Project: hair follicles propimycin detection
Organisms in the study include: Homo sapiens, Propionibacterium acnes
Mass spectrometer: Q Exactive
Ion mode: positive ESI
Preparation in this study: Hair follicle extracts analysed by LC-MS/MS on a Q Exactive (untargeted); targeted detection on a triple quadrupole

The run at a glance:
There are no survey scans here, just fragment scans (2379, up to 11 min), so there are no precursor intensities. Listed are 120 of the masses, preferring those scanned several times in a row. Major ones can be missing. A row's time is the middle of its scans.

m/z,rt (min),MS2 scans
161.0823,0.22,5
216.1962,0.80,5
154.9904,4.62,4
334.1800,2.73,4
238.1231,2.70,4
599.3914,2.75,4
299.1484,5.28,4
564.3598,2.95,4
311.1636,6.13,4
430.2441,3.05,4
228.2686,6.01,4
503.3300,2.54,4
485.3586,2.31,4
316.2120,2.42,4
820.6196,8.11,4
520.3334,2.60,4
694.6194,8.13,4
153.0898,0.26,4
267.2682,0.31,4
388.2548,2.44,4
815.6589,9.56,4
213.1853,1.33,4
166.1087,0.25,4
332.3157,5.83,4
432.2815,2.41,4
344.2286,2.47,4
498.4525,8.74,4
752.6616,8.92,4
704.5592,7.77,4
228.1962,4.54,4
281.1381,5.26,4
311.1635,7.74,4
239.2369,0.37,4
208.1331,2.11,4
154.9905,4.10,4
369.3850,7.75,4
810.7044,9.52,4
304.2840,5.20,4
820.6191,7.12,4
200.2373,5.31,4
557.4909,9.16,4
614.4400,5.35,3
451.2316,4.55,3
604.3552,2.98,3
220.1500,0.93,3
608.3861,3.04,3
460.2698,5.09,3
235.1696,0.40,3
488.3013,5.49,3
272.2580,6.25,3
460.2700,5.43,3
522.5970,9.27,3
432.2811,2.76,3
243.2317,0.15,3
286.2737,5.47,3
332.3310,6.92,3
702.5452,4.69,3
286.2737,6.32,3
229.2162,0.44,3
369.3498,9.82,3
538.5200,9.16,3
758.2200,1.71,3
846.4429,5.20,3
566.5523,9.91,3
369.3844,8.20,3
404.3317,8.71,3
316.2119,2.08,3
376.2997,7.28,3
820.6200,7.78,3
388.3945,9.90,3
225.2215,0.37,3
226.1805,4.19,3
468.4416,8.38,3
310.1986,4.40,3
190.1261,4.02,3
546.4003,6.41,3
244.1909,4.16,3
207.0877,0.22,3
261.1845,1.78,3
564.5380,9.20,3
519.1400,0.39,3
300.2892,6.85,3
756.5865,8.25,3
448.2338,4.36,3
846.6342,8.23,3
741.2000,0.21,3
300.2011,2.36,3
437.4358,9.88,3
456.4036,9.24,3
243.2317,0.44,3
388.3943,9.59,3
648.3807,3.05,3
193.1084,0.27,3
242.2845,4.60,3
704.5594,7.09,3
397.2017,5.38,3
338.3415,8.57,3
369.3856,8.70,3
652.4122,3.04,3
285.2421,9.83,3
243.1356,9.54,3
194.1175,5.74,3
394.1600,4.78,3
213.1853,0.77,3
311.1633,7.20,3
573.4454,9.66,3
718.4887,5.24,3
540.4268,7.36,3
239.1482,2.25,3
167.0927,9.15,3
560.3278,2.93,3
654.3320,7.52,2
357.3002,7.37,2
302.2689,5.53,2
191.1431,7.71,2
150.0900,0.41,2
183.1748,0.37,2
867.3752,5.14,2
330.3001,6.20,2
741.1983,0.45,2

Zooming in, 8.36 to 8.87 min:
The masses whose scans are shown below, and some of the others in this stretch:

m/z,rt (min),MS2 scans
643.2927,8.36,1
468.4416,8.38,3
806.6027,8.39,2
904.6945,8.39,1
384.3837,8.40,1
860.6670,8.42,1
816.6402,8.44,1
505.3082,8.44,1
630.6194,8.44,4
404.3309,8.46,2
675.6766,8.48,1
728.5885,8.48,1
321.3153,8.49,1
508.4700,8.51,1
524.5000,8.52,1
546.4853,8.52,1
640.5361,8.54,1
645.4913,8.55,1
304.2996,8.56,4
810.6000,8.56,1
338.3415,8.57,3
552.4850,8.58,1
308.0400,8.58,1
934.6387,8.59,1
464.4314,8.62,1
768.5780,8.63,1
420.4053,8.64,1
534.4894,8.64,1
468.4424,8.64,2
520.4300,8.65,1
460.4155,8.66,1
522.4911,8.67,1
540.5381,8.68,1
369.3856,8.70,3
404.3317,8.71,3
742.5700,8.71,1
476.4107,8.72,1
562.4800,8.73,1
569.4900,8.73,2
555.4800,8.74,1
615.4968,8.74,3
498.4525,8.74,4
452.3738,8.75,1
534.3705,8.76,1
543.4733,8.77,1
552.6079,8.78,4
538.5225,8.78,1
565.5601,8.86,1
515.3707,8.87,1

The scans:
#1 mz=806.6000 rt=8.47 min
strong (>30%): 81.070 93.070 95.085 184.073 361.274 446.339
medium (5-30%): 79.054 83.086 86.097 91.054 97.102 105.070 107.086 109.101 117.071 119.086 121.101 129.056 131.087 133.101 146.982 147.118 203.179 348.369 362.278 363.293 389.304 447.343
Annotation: Tentative composition C47H85NO7P+. Likely class: Glycerophospholipids.
Peaks: 79.054 = C6H7+; 81.070 = C6H9+; 83.086 = C6H11+; 86.097 = C5H12N+; 91.054 = C7H7+; 93.070 = C7H9+; 95.085 = C7H11+; 97.102 = C7H13+; 105.070 = C8H9+; 107.086 = C8H11+; 109.101 = C8H13+; 119.086 = C9H11+; 121.101 = C9H13+; 133.101 = C10H13+; 184.073 = C5H15NO4P+; 203.179 = C15H23+; 361.274 = C23H37O3+; 363.293 = C26H37N+•; 389.304 = C25H41O3+; 446.339 = C24H49NO4P+

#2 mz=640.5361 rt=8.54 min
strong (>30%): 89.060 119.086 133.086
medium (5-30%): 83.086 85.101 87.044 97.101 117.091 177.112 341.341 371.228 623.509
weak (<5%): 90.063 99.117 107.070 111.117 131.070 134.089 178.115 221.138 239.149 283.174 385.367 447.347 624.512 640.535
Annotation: Tentatively CCCCCCCCCCCCCCCCCCOCCOCCOCCOCCOCCOCCOCCOCCO or a related isomer (C34H70O9, [M+NH4]+). Likely class: Organooxygen compounds.
Peaks: 83.086 = C6H11+; 85.101 = C6H13+; 87.044 = C4H7O2+; 97.101 = C7H13+; 111.117 = C8H15+; 117.091 = C6H13O2+; 119.086 = C9H11+; 341.341 = C22H45O2+; 371.228 = C16H35O9+; 623.509 = C34H71O9+ loss of NH3; 640.535 = C34H74NO9+ (precursor)

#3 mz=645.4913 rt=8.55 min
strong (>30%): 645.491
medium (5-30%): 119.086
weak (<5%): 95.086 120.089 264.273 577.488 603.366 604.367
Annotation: Appears at about the same time as scan 2, and the two masses fit one molecule, C34H70O9, as [M+NH4]+ there and [M+Na]+ here. So this ion is probably C34H70NaO9+.

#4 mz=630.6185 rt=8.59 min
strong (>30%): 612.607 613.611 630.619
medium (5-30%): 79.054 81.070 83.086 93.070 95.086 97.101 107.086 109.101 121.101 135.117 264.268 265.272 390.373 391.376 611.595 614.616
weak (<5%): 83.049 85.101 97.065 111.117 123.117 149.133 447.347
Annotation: Tentative composition C42H80NO2+.
Peaks: 79.054 = C6H7+; 81.070 = C6H9+; 83.086 = C6H11+; 93.070 = C7H9+; 95.086 = C7H11+; 97.101 = C7H13+; 107.086 = C8H11+; 109.101 = C8H13+; 121.101 = C9H13+; 135.117 = C10H15+; 264.268 = C18H34N+; 390.373 = C26H48NO+; 612.607 = C42H78NO+ loss of H2O; 630.619 = C42H80NO2+ (precursor)

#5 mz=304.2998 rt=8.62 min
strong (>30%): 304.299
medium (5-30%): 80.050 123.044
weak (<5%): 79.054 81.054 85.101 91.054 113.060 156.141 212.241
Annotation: Tentatively Cetylpyridinium, CCCCCCCCCCCCCCCC[n+]1ccccc1 or a related isomer (C21H38N, [M]+).
Peaks: 79.054 = C6H7+; 80.050 = C5H6N+; 85.101 = C6H13+; 91.054 = C7H7+; 304.299 = C21H38N+ (precursor)

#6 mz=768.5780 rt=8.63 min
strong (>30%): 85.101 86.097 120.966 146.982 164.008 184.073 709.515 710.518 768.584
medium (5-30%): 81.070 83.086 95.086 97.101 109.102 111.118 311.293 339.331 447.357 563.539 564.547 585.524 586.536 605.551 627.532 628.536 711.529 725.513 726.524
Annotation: Small ions: 111.118 C8H15+, 109.102 C8H13+, 97.101 C7H13+, 95.086 C7H11+, 86.097 C5H12N+, 85.101 C6H13+, 83.086 C6H11+, 81.070 C6H9+.

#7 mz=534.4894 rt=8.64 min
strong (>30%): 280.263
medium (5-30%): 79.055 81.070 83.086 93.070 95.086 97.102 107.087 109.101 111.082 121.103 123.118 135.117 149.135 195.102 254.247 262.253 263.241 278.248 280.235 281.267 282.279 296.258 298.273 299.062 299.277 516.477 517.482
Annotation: The ion is C34H64NO3+.
Peaks: 79.055 = C6H7+; 81.070 = C6H9+; 83.086 = C6H11+; 93.070 = C7H9+; 95.086 = C7H11+; 97.102 = C7H13+; 107.087 = C8H11+; 109.101 = C8H13+; 135.117 = C10H15+; 195.102 = C11H15O3+; 254.247 = C16H32NO+; 262.253 = C18H32N+; 278.248 = C18H32NO+; 280.263 = C18H34NO+; 282.279 = C18H36NO+; 296.258 = C18H34NO2+; 298.273 = C18H36NO2+; 516.477 = C34H62NO2+ loss of H2O

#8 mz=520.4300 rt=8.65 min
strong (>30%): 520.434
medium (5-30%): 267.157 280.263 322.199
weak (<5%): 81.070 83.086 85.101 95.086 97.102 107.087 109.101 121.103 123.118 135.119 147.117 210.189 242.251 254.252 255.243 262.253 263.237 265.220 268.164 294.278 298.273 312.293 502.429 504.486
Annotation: Tentative composition C30H59NNaO4+. This ion alone may not settle the call.
Peaks: 81.070 = C6H9+; 83.086 = C6H11+; 85.101 = C6H13+; 95.086 = C7H11+; 97.102 = C7H13+; 107.087 = C8H11+; 109.101 = C8H13+; 147.117 = C11H15+; 262.253 = C18H32N+; 263.237 = C18H31O+; 267.157 = C13H24NaO4+; 280.263 = C18H34NO+; 298.273 = C18H36NO2+; 322.199 = C16H29NNaO4+; 520.434 = C30H59NNaO4+ (precursor)

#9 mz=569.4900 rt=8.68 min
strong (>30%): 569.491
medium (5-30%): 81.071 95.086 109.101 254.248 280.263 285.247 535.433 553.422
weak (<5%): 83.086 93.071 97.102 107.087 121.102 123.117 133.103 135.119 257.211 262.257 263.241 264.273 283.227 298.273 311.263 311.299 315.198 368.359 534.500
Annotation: Ranked ion formulas (unconfirmed): C33H65N2O5+ 0.29. Small ions: 123.117 C9H15+, 109.101 C8H13+, 107.087 C8H11+, 97.102 C7H13+, 95.086 C7H11+, 93.071 C7H9+, 83.086 C6H11+, 81.071 C6H9+.

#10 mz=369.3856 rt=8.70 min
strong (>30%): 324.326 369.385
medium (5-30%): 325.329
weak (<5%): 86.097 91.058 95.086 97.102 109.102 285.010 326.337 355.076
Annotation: [M+H]+ of C23H48N2O; probably Stearamidopropyl dimethylamine, CCCCCCCCCCCCCCCCCC(=O)NCCCN(C)C or a near isomer. Likely class: Fatty Acyls.
Peaks: 324.326 = C21H42NO+ loss of C2H7N; 369.385 = C23H49N2O+ (precursor)

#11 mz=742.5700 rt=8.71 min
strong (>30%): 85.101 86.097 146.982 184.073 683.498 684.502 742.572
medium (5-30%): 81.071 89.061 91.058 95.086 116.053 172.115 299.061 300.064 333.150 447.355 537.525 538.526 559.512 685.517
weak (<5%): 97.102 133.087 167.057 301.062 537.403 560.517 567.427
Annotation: C40H82NNaO7P+; most likely C40H82NO7P as [M+Na]+. No structure assigned. Likely class: Glycerophospholipids.
Peaks: 81.071 = C6H9+; 85.101 = C6H13+; 86.097 = C5H12N+; 95.086 = C7H11+; 146.982 = C2H5NaO4P+; 537.525 = C35H69O3+; 559.512 = C37H67O3+; 683.498 = C37H73NaO7P+ loss of C3H9N; 685.517 = C37H75NaO7P+ loss of C3H7N; 742.572 = C40H82NNaO7P+ (precursor)

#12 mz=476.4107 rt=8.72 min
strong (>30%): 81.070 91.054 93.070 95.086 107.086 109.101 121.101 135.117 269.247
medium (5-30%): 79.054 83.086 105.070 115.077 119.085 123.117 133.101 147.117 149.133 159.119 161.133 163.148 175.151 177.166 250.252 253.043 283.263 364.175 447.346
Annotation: C30H54NO3+; most likely C30H50O3 as [M+NH4]+. No structure assigned.
Peaks: 79.054 = C6H7+; 81.070 = C6H9+; 83.086 = C6H11+; 91.054 = C7H7+; 93.070 = C7H9+; 95.086 = C7H11+; 105.070 = C8H9+; 107.086 = C8H11+; 109.101 = C8H13+; 119.085 = C9H11+; 121.101 = C9H13+; 123.117 = C9H15+; 133.101 = C10H13+; 135.117 = C10H15+; 147.117 = C11H15+; 149.133 = C11H17+; 161.133 = C12H17+; 163.148 = C12H19+; 250.252 = C17H32N+; 269.247 = C17H33O2+; 283.263 = C18H35O2+

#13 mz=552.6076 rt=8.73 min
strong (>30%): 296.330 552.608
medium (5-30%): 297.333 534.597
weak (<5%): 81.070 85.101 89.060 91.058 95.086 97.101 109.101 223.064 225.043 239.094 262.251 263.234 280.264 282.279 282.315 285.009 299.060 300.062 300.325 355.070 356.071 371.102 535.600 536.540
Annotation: Tentative composition C37H78NO+.
Peaks: 81.070 = C6H9+; 95.086 = C7H11+; 282.315 = C19H40N+; 296.330 = C20H42N+; 300.325 = C19H42NO+; 534.597 = C37H76N+ loss of H2O; 552.608 = C37H78NO+ (precursor)

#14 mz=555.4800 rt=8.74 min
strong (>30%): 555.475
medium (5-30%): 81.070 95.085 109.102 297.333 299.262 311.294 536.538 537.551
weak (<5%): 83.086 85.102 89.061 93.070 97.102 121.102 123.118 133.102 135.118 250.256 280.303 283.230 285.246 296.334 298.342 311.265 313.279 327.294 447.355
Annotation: Small ions: 135.118 C10H15+, 121.102 C9H13+, 109.102 C8H13+, 97.102 C7H13+, 95.085 C7H11+, 93.070 C7H9+, 89.061 C4H9O2+, 85.102 C6H13+, 83.086 C6H11+, 81.070 C6H9+. Possible markers: 89.061 (polyethylene glycol unit).

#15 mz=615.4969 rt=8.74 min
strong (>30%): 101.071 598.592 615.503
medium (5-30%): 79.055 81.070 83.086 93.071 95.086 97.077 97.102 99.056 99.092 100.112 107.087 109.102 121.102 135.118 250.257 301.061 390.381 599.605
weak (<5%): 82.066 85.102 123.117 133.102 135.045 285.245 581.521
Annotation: Tentative composition C39H67O5+. This scan alone may not settle the call.

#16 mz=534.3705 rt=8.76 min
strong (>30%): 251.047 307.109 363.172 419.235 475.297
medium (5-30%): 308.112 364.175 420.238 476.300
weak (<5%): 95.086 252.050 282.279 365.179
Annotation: C31H53NO4P+; most likely C31H49O4P as [M+NH4]+. No structure assigned.
Peaks: 251.047 = C12H12O4P+; 307.109 = C16H20O4P+; 363.172 = C20H28O4P+; 419.235 = C24H36O4P+; 475.297 = C28H44O4P+ loss of C3H9N
Chance of each structure for C31H49O4P [M+NH4]+: CC(C)OP(=O)(Oc1ccc(C(C)(C)C)cc1C(C)(C)C)Oc1ccc(C(C)(C)C)cc1C(C)(C)C (in silico) 9%; CCCOP(=O)(Oc1ccc(C(C)(C)C)cc1C(C)(C)C)Oc1ccc(C(C)(C)C)cc1C(C)(C)C (in silico) 7%; none of these 84%

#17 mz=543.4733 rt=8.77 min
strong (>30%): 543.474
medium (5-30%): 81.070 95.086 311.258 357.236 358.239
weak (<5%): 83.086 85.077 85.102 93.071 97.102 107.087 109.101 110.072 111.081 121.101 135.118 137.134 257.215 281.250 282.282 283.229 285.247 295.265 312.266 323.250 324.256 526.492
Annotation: Small ions: 121.101 C9H13+, 109.101 C8H13+, 107.087 C8H11+, 97.102 C7H13+, 95.086 C7H11+, 93.071 C7H9+, 85.102 C6H13+, 85.077 C4H9N2+, 83.086 C6H11+, 81.070 C6H9+.

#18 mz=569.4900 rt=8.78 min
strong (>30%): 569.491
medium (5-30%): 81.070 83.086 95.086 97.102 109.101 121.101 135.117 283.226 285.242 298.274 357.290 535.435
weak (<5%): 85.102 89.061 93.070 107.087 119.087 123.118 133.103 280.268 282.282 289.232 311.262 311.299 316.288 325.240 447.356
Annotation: Ranked ion formulas (unconfirmed): C33H65N2O5+ 0.33. Small ions: 135.117 C10H15+, 121.101 C9H13+, 109.101 C8H13+, 107.087 C8H11+, 97.102 C7H13+, 95.086 C7H11+, 93.070 C7H9+, 89.061 C4H9O2+, 85.102 C6H13+, 83.086 C6H11+, 81.070 C6H9+. Possible markers: 89.061 (polyethylene glycol unit).

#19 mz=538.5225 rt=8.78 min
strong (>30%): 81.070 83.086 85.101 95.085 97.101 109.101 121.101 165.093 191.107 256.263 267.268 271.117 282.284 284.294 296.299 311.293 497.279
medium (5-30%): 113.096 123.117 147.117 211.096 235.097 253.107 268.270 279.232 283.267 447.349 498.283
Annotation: Ranked ion formulas (unconfirmed): C34H68NO3+ 0.12. Small ions: 147.117 C11H15+, 123.117 C9H15+, 121.101 C9H13+, 109.101 C8H13+, 97.101 C7H13+, 95.085 C7H11+, 85.101 C6H13+, 83.086 C6H11+, 81.070 C6H9+.

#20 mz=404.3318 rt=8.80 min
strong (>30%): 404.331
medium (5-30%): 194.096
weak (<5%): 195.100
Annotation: Tentative composition C29H42N+.
Peaks: 194.096 = C14H12N+; 404.331 = C29H42N+ (precursor)

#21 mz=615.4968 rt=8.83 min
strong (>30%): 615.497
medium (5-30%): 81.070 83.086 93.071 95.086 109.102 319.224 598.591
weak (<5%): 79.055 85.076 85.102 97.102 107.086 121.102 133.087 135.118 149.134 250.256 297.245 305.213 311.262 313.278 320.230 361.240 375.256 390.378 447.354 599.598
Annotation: Tentative composition C39H67O5+. This scan alone may not settle the call.

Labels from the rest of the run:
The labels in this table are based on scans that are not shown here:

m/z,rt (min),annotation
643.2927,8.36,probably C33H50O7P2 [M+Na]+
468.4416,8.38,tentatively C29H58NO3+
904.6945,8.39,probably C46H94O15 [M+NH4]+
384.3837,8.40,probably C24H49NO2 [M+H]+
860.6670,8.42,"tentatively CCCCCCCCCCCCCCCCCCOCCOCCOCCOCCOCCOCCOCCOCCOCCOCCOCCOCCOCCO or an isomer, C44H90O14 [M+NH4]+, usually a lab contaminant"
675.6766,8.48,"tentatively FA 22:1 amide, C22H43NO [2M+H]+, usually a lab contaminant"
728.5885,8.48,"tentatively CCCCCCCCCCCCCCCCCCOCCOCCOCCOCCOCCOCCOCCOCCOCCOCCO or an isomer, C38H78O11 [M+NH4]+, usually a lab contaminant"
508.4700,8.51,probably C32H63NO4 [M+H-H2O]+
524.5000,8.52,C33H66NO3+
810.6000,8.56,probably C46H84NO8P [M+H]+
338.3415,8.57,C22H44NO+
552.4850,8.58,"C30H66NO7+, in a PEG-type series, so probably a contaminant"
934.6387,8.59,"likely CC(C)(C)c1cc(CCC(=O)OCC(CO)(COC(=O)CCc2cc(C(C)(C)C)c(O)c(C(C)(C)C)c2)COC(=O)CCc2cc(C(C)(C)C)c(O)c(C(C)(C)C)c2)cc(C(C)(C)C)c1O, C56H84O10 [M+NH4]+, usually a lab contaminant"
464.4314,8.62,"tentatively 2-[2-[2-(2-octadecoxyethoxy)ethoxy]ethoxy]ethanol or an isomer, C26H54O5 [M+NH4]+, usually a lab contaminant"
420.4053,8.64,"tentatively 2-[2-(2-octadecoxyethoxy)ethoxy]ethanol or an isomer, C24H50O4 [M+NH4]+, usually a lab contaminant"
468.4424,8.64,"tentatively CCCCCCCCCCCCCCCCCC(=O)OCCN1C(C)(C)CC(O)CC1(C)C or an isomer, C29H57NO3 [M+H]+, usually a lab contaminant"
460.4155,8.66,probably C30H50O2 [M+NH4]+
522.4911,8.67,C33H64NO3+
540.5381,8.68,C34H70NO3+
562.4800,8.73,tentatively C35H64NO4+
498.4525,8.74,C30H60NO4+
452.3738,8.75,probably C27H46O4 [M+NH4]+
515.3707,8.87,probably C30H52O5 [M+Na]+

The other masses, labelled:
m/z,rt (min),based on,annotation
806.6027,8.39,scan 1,tentatively C47H85NO7P+
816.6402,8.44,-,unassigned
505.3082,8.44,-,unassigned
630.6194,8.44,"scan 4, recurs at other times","tentatively C42H80NO2+ (perhaps background, or a peak's tail)"
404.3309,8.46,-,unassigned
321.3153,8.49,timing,"probably [M+H-NH3]+ of the molecule that gives 675.6766 (tentatively FA 22:1 amide), usually a lab contaminant"
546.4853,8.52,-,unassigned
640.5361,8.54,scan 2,"tentatively CCCCCCCCCCCCCCCCCCOCCOCCOCCOCCOCCOCCOCCOCCO or an isomer, C34H70O9 [M+NH4]+, usually a lab contaminant"
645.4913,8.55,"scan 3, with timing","probably [M+Na]+ of the molecule that gives 640.5361 (tentatively CCCCCCCCCCCCCCCCCCOCCOCCOCCOCCOCCOCCOCCOCCO or an isomer), usually a lab contaminant"
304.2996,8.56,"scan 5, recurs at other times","tentatively Cetylpyridinium or an isomer, C21H38N [M]+, usually a lab contaminant (perhaps background, or a peak's tail)"
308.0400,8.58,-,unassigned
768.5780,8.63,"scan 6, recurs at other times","unassigned (perhaps background, or a peak's tail)"
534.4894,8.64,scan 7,C34H64NO3+
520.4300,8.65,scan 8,tentatively C30H59NNaO4+
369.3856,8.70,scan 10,"likely Stearamidopropyl dimethylamine or an isomer, C23H48N2O [M+H]+, usually a lab contaminant"
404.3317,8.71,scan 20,tentatively C29H42N+
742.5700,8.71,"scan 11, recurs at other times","probably C40H82NO7P [M+Na]+ (perhaps background, or a peak's tail)"
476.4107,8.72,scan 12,probably C30H50O3 [M+NH4]+
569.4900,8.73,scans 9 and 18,unassigned
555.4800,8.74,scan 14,unassigned
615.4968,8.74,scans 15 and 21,tentatively C39H67O5+
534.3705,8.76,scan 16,probably C31H49O4P [M+NH4]+
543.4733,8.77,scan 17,unassigned
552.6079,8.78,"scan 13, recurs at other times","tentatively C37H78NO+ (perhaps background, or a peak's tail)"
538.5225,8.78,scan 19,unassigned
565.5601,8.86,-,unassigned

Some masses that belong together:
- At 8.48 min, 2 masses probably come from one molecule, tentatively FA 22:1 amide (C22H43NO), usually a lab contaminant: 675.6766 [2M+H]+ and 321.3153 [M+H-NH3]+.
- At 8.54 min, 2 masses probably come from one molecule, tentatively CCCCCCCCCCCCCCCCCCOCCOCCOCCOCCOCCOCCOCCOCCO or an isomer (C34H70O9), usually a lab contaminant: 640.5361 [M+NH4]+ and 645.4913 [M+Na]+.